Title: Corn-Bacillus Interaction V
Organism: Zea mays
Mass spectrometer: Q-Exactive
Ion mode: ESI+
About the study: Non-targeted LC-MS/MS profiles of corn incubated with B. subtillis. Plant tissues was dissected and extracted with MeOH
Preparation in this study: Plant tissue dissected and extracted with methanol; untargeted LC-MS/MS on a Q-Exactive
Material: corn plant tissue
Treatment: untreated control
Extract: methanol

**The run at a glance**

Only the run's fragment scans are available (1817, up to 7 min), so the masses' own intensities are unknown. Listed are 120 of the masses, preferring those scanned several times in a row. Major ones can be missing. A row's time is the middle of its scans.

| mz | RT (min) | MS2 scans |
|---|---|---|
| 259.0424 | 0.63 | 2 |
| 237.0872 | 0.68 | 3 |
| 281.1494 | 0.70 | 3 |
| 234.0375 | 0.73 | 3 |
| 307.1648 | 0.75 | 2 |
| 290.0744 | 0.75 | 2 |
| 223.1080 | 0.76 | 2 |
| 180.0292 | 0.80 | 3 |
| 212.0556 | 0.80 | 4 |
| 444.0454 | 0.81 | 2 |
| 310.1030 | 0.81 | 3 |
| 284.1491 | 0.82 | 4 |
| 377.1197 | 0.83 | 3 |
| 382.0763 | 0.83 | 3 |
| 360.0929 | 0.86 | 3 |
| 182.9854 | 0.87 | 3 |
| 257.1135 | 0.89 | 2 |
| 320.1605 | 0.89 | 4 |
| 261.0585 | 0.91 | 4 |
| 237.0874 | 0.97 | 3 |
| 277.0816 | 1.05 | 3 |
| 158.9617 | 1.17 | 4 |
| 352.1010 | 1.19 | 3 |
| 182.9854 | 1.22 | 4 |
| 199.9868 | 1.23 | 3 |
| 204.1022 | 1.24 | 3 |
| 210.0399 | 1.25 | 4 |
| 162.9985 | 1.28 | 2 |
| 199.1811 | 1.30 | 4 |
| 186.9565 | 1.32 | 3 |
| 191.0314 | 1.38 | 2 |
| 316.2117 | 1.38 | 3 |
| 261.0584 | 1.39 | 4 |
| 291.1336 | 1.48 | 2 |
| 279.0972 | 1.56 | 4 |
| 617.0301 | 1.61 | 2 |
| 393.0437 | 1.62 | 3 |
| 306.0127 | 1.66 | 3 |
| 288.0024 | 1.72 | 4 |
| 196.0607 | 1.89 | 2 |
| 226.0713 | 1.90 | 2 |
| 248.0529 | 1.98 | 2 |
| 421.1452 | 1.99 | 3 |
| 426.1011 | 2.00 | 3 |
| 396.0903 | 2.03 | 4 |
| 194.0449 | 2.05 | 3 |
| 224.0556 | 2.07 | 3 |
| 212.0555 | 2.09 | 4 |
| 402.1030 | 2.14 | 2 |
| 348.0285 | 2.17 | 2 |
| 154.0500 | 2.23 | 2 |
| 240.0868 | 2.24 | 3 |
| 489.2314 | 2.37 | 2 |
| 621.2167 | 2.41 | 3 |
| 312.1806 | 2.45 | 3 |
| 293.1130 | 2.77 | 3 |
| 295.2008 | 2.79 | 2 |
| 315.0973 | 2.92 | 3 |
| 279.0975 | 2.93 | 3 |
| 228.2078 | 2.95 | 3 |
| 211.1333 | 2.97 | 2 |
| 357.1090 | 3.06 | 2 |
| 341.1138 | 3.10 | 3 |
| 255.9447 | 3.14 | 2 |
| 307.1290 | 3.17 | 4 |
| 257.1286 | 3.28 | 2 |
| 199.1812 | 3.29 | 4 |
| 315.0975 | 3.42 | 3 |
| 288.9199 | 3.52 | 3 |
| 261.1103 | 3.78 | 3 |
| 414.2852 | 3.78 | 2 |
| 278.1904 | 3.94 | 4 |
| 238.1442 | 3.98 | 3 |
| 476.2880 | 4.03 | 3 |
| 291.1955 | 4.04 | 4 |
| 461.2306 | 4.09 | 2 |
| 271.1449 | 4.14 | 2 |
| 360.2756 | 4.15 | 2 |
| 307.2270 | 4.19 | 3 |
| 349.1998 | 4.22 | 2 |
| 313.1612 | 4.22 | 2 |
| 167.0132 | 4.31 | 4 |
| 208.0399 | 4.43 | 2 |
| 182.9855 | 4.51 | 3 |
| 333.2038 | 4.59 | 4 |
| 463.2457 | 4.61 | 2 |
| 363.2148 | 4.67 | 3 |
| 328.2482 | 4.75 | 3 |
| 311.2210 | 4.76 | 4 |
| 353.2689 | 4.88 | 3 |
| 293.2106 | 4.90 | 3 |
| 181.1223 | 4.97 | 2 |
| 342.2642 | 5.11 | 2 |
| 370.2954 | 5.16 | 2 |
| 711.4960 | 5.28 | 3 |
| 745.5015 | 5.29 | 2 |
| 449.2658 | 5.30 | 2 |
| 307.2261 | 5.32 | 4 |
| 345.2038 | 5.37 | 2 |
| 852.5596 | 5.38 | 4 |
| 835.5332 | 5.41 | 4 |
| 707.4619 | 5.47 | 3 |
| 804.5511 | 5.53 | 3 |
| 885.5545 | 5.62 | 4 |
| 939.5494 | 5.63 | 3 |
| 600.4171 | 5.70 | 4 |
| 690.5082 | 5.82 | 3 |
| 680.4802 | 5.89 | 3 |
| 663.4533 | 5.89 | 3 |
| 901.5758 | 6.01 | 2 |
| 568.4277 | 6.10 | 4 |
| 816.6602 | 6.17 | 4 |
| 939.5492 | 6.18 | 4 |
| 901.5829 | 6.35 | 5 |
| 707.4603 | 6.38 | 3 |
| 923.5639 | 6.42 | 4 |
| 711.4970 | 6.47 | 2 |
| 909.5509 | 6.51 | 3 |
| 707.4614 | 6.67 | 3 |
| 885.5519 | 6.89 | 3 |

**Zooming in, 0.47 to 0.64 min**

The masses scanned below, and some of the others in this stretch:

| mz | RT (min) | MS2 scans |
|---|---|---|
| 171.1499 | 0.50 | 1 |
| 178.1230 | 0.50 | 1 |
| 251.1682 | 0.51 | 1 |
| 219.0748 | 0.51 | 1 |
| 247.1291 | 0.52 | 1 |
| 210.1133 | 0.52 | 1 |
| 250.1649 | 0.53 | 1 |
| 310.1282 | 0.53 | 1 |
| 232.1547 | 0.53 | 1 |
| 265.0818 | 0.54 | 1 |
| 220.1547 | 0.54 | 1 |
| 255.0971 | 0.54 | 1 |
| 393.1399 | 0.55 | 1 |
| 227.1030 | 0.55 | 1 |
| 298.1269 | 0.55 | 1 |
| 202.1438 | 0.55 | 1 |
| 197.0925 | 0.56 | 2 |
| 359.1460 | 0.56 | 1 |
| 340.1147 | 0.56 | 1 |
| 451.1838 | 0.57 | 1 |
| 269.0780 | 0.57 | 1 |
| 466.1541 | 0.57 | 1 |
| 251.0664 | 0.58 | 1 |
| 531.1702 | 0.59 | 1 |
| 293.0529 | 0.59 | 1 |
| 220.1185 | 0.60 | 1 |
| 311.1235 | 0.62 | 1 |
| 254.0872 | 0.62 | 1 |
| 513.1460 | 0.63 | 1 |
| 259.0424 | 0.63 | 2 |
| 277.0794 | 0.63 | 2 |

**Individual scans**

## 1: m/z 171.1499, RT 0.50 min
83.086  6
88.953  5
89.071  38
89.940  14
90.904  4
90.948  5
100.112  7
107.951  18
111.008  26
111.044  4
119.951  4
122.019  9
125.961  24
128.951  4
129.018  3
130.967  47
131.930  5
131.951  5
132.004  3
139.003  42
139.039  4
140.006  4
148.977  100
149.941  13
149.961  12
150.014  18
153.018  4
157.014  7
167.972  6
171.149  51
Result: Tentative composition C9H19N2O+. This spectrum alone may not be enough to confirm it. Much of the strong signal is not assigned to this ion.

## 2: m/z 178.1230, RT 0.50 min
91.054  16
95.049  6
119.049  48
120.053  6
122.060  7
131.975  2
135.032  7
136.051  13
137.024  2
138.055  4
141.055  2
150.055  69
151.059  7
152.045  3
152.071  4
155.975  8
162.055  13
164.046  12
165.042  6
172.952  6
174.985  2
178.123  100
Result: Precursor loses C4H8 to 122.060, C3H9N to 119.049. Tentative composition C11H16NO+.

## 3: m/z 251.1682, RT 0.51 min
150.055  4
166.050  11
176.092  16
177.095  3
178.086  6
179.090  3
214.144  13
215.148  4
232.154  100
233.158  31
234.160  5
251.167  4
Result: Ion C11H24NO5+, likely [M+H]+ of C11H23NO5; structure open. What was isolated is the M+1 isotope of that ion. Estimated probability 0.86.

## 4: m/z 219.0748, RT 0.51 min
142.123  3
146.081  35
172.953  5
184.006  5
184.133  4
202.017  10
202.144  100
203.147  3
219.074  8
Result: Composition C9H12N2NaO3+; not identified further. Another ion of the same compound would help confirm this. Much of the strong signal is not assigned to this ion.

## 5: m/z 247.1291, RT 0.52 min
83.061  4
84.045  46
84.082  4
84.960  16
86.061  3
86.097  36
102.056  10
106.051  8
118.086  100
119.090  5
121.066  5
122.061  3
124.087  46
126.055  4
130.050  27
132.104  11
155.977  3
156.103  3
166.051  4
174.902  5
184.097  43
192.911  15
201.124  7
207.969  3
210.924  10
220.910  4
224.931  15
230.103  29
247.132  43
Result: Ion C10H19N2O5+, likely [M+H]+ of C10H18N2O5; structure open. Estimated probability 0.96. Class: Carboxylic acids and derivatives.
Chance of each structure for C10H18N2O5 [M+H]+:
- gamma-glutamylvaline, CC(C)C(NC(=O)CCC(N)C(=O)O)C(=O)O (0.22)
- 2-amino-5-[[(1S)-1-carboxybutyl]amino]-5-oxopentanoic acid, CCCC(NC(=O)CCC(N)C(=O)O)C(=O)O (0.15)
- none of these (0.63)

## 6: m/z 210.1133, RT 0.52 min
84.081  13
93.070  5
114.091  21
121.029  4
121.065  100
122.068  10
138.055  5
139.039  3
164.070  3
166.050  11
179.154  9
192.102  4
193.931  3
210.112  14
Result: Ion C11H16NO3+, likely [M+H]+ of C11H15NO3; structure open. This scan alone may not settle the call. Estimated probability 0.75.

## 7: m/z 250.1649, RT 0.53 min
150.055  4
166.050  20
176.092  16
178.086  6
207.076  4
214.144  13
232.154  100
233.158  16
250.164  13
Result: Fragment formulas: 232.154 C11H22NO4+, 176.092 C7H14NO4+. Ion C11H24NO5+, likely [M+H]+ of C11H23NO5; structure open. Estimated probability 0.98.
Chance of each structure for C11H23NO5 [M+H]+:
- 3-[butyl(methyl)amino]-6-(hydroxymethyl)oxane-2,4,5-triol, CCCCN(C)C1C(O)OC(CO)C(O)C1O (0.15)
- none of these (0.85)

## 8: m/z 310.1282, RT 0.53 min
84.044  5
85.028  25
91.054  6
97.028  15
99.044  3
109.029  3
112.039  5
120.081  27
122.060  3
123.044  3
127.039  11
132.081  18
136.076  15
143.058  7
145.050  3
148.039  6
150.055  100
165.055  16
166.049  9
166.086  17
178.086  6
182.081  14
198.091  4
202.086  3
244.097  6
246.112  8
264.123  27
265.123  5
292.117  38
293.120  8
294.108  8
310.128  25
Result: Peaks explained: 292.117 C15H18NO5+, 150.055 C8H8NO2+. Tentative composition C15H20NO6+. Estimated probability 0.79.

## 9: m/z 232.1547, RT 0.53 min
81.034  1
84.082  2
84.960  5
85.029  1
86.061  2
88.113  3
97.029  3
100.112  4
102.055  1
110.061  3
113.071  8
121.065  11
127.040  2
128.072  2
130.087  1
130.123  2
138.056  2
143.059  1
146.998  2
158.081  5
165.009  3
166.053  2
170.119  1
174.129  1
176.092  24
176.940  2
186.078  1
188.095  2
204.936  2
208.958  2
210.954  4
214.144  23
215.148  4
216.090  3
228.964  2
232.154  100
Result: Appears at about the same time as scan 7, and the two masses fit one molecule, C11H23NO5, as [M+H]+ there and [M+H-H2O]+ here. That would make the ion C11H22NO4+.

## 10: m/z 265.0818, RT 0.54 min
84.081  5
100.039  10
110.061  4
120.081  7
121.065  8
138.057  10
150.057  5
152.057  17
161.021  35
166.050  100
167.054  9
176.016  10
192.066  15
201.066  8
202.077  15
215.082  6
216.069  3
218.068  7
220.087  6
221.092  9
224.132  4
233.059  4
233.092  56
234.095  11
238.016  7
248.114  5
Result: By mass alone: 120.081 C8H10N+, 100.039 C4H6NO2+. No confident formula. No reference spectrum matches.

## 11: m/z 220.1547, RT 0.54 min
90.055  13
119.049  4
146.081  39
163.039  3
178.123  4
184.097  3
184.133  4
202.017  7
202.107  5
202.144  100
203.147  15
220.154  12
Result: Ion C10H22NO4+, likely [M+H]+ of C10H21NO4; structure open. Estimated probability 0.96.

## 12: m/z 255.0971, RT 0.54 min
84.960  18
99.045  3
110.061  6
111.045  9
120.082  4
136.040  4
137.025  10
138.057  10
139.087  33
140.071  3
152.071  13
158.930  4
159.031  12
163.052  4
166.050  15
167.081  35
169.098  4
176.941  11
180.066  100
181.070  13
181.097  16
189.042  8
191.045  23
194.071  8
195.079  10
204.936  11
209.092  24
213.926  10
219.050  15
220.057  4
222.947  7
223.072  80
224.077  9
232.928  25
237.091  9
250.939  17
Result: Composition C11H15N2O5+; not identified further. Estimated probability 0.94.

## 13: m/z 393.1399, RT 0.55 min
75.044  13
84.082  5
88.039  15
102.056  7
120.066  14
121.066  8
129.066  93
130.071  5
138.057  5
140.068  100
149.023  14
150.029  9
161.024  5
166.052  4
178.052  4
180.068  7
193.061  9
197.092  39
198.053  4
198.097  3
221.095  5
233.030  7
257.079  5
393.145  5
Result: By mass alone: 129.066 C5H9N2O2+, 120.066 C4H10NO3+, 88.039 C3H6NO2+, 75.044 C3H7O2+. No confident formula. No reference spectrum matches.

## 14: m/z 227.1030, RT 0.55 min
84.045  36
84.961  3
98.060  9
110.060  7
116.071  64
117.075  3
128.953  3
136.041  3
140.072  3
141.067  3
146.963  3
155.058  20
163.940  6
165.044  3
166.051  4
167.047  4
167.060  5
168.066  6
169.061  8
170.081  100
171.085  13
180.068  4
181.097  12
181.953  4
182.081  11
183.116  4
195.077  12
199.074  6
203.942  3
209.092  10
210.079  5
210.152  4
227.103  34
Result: Fragments: 195.077 C9H11N2O3+, 182.081 C9H12NO3+, 181.097 C9H13N2O2+, 170.081 C8H12NO3+, 116.071 C5H10NO2+, 84.045 C4H6NO+. Ion C10H15N2O4+, likely [M+H]+ of C10H14N2O4; structure open. Estimated probability 0.84.

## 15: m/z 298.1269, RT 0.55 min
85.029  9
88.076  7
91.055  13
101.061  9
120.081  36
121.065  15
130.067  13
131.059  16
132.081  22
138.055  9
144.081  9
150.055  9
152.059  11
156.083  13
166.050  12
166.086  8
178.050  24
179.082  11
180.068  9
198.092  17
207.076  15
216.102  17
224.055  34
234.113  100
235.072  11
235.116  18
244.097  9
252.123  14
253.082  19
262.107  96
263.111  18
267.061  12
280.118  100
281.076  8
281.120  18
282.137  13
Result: Ion C14H20NO6+, likely [M+H]+ of C14H19NO6; structure open. Estimated probability 0.93.
Chance of each structure for C14H19NO6 [M+H]+:
- O=C(O)C(Cc1ccccc1)NCC1(O)OCC(O)C1O (0.24)
- O=C(O)C(Cc1ccccc1)NCC(=O)C(O)C(O)CO (0.19)
- none of these (0.57)

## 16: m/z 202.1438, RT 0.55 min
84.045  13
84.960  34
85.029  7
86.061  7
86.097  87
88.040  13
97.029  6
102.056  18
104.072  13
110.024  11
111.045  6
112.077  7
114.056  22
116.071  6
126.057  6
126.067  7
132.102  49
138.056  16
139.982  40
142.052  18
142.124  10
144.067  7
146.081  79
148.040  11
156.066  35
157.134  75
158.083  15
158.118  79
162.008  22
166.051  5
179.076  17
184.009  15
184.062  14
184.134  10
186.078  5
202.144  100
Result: Precursor loses H2O to 184.134, C4H8 to 146.081. Composition C10H20NO3+; not identified further. This scan alone may not settle the call.

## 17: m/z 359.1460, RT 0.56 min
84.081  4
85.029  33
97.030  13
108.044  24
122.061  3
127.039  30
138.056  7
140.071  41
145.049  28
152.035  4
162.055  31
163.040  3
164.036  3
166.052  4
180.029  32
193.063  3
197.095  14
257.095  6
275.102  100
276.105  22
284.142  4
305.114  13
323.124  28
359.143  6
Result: Precursor loses 2 H2O to 323.124, 3 H2O to 305.114. By mass alone: 127.039 C6H7O3+, 85.029 C4H5O2+. No confident formula. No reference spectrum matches.

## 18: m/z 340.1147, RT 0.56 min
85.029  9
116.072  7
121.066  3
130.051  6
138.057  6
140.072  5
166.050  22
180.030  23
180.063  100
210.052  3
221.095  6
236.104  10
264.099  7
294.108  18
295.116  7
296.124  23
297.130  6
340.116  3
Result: Precursor loses CO2 to 296.124, CH2O2 to 294.108. By mass alone: 85.029 C4H5O2+. Tentative formulas, best first: C14H18N3O7+ 0.86. The first would be C14H17N3O7 as [M+H]+. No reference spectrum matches.

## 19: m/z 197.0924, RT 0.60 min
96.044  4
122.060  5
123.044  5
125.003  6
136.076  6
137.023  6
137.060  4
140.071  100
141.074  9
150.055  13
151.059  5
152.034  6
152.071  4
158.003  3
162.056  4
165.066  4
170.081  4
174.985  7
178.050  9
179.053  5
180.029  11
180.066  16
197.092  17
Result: Peaks explained: 180.066 C9H10NO3+, 140.071 C7H10NO2+. Composition C9H13N2O3+; not identified further. Estimated probability 0.99.

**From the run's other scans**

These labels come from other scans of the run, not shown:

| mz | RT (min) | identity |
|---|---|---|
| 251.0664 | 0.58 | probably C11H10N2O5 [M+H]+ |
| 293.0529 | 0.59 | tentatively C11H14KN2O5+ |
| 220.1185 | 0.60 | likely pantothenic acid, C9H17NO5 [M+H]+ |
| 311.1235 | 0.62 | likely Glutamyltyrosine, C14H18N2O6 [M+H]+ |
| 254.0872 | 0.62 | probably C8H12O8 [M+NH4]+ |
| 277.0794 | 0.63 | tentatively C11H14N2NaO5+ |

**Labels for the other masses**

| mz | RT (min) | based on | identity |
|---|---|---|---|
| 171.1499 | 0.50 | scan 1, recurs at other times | tentatively C9H19N2O+ (the spectrum may be mixed) (perhaps background, or a peak's tail) |
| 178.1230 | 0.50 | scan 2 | tentatively C11H16NO+ |
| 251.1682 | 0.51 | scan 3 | perhaps an isotope peak of C11H24NO5+ |
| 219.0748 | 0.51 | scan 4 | probably C9H12N2NaO3+ (the spectrum may be mixed) |
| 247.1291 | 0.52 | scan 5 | probably C10H18N2O5 [M+H]+ |
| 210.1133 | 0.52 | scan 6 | probably C11H15NO3 [M+H]+ |
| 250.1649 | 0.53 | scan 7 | probably C11H23NO5 [M+H]+ |
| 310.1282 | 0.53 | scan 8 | tentatively C15H20NO6+ |
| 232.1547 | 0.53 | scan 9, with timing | probably [M+H-H2O]+ of the molecule that gives 250.1649 (C11H23NO5) |
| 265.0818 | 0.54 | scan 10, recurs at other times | unlabelled (perhaps background, or a peak's tail) |
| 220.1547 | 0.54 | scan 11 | probably C10H21NO4 [M+H]+ |
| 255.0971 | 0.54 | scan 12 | C11H15N2O5+ |
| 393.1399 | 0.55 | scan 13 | unlabelled |
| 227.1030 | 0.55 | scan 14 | probably C10H14N2O4 [M+H]+ |
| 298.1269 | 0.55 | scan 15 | probably C14H19NO6 [M+H]+ |
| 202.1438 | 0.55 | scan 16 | probably C10H20NO3+ |
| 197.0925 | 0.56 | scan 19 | C9H13N2O3+ |
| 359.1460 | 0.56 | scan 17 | unlabelled |
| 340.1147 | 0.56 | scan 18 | unlabelled |
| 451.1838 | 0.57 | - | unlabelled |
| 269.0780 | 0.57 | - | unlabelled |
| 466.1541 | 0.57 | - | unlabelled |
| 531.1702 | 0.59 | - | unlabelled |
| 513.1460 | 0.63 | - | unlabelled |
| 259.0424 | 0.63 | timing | probably [M+Na]+ of the molecule that gives 254.0872 (C8H12O8) |

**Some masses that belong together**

- At 0.53 min, 2 masses probably come from one molecule, C11H23NO5: 250.1649 [M+H]+ and 232.1547 [M+H-H2O]+.
- At 0.62 min, 2 masses probably come from one molecule, C8H12O8: 254.0872 [M+NH4]+ and 259.0424 [M+Na]+.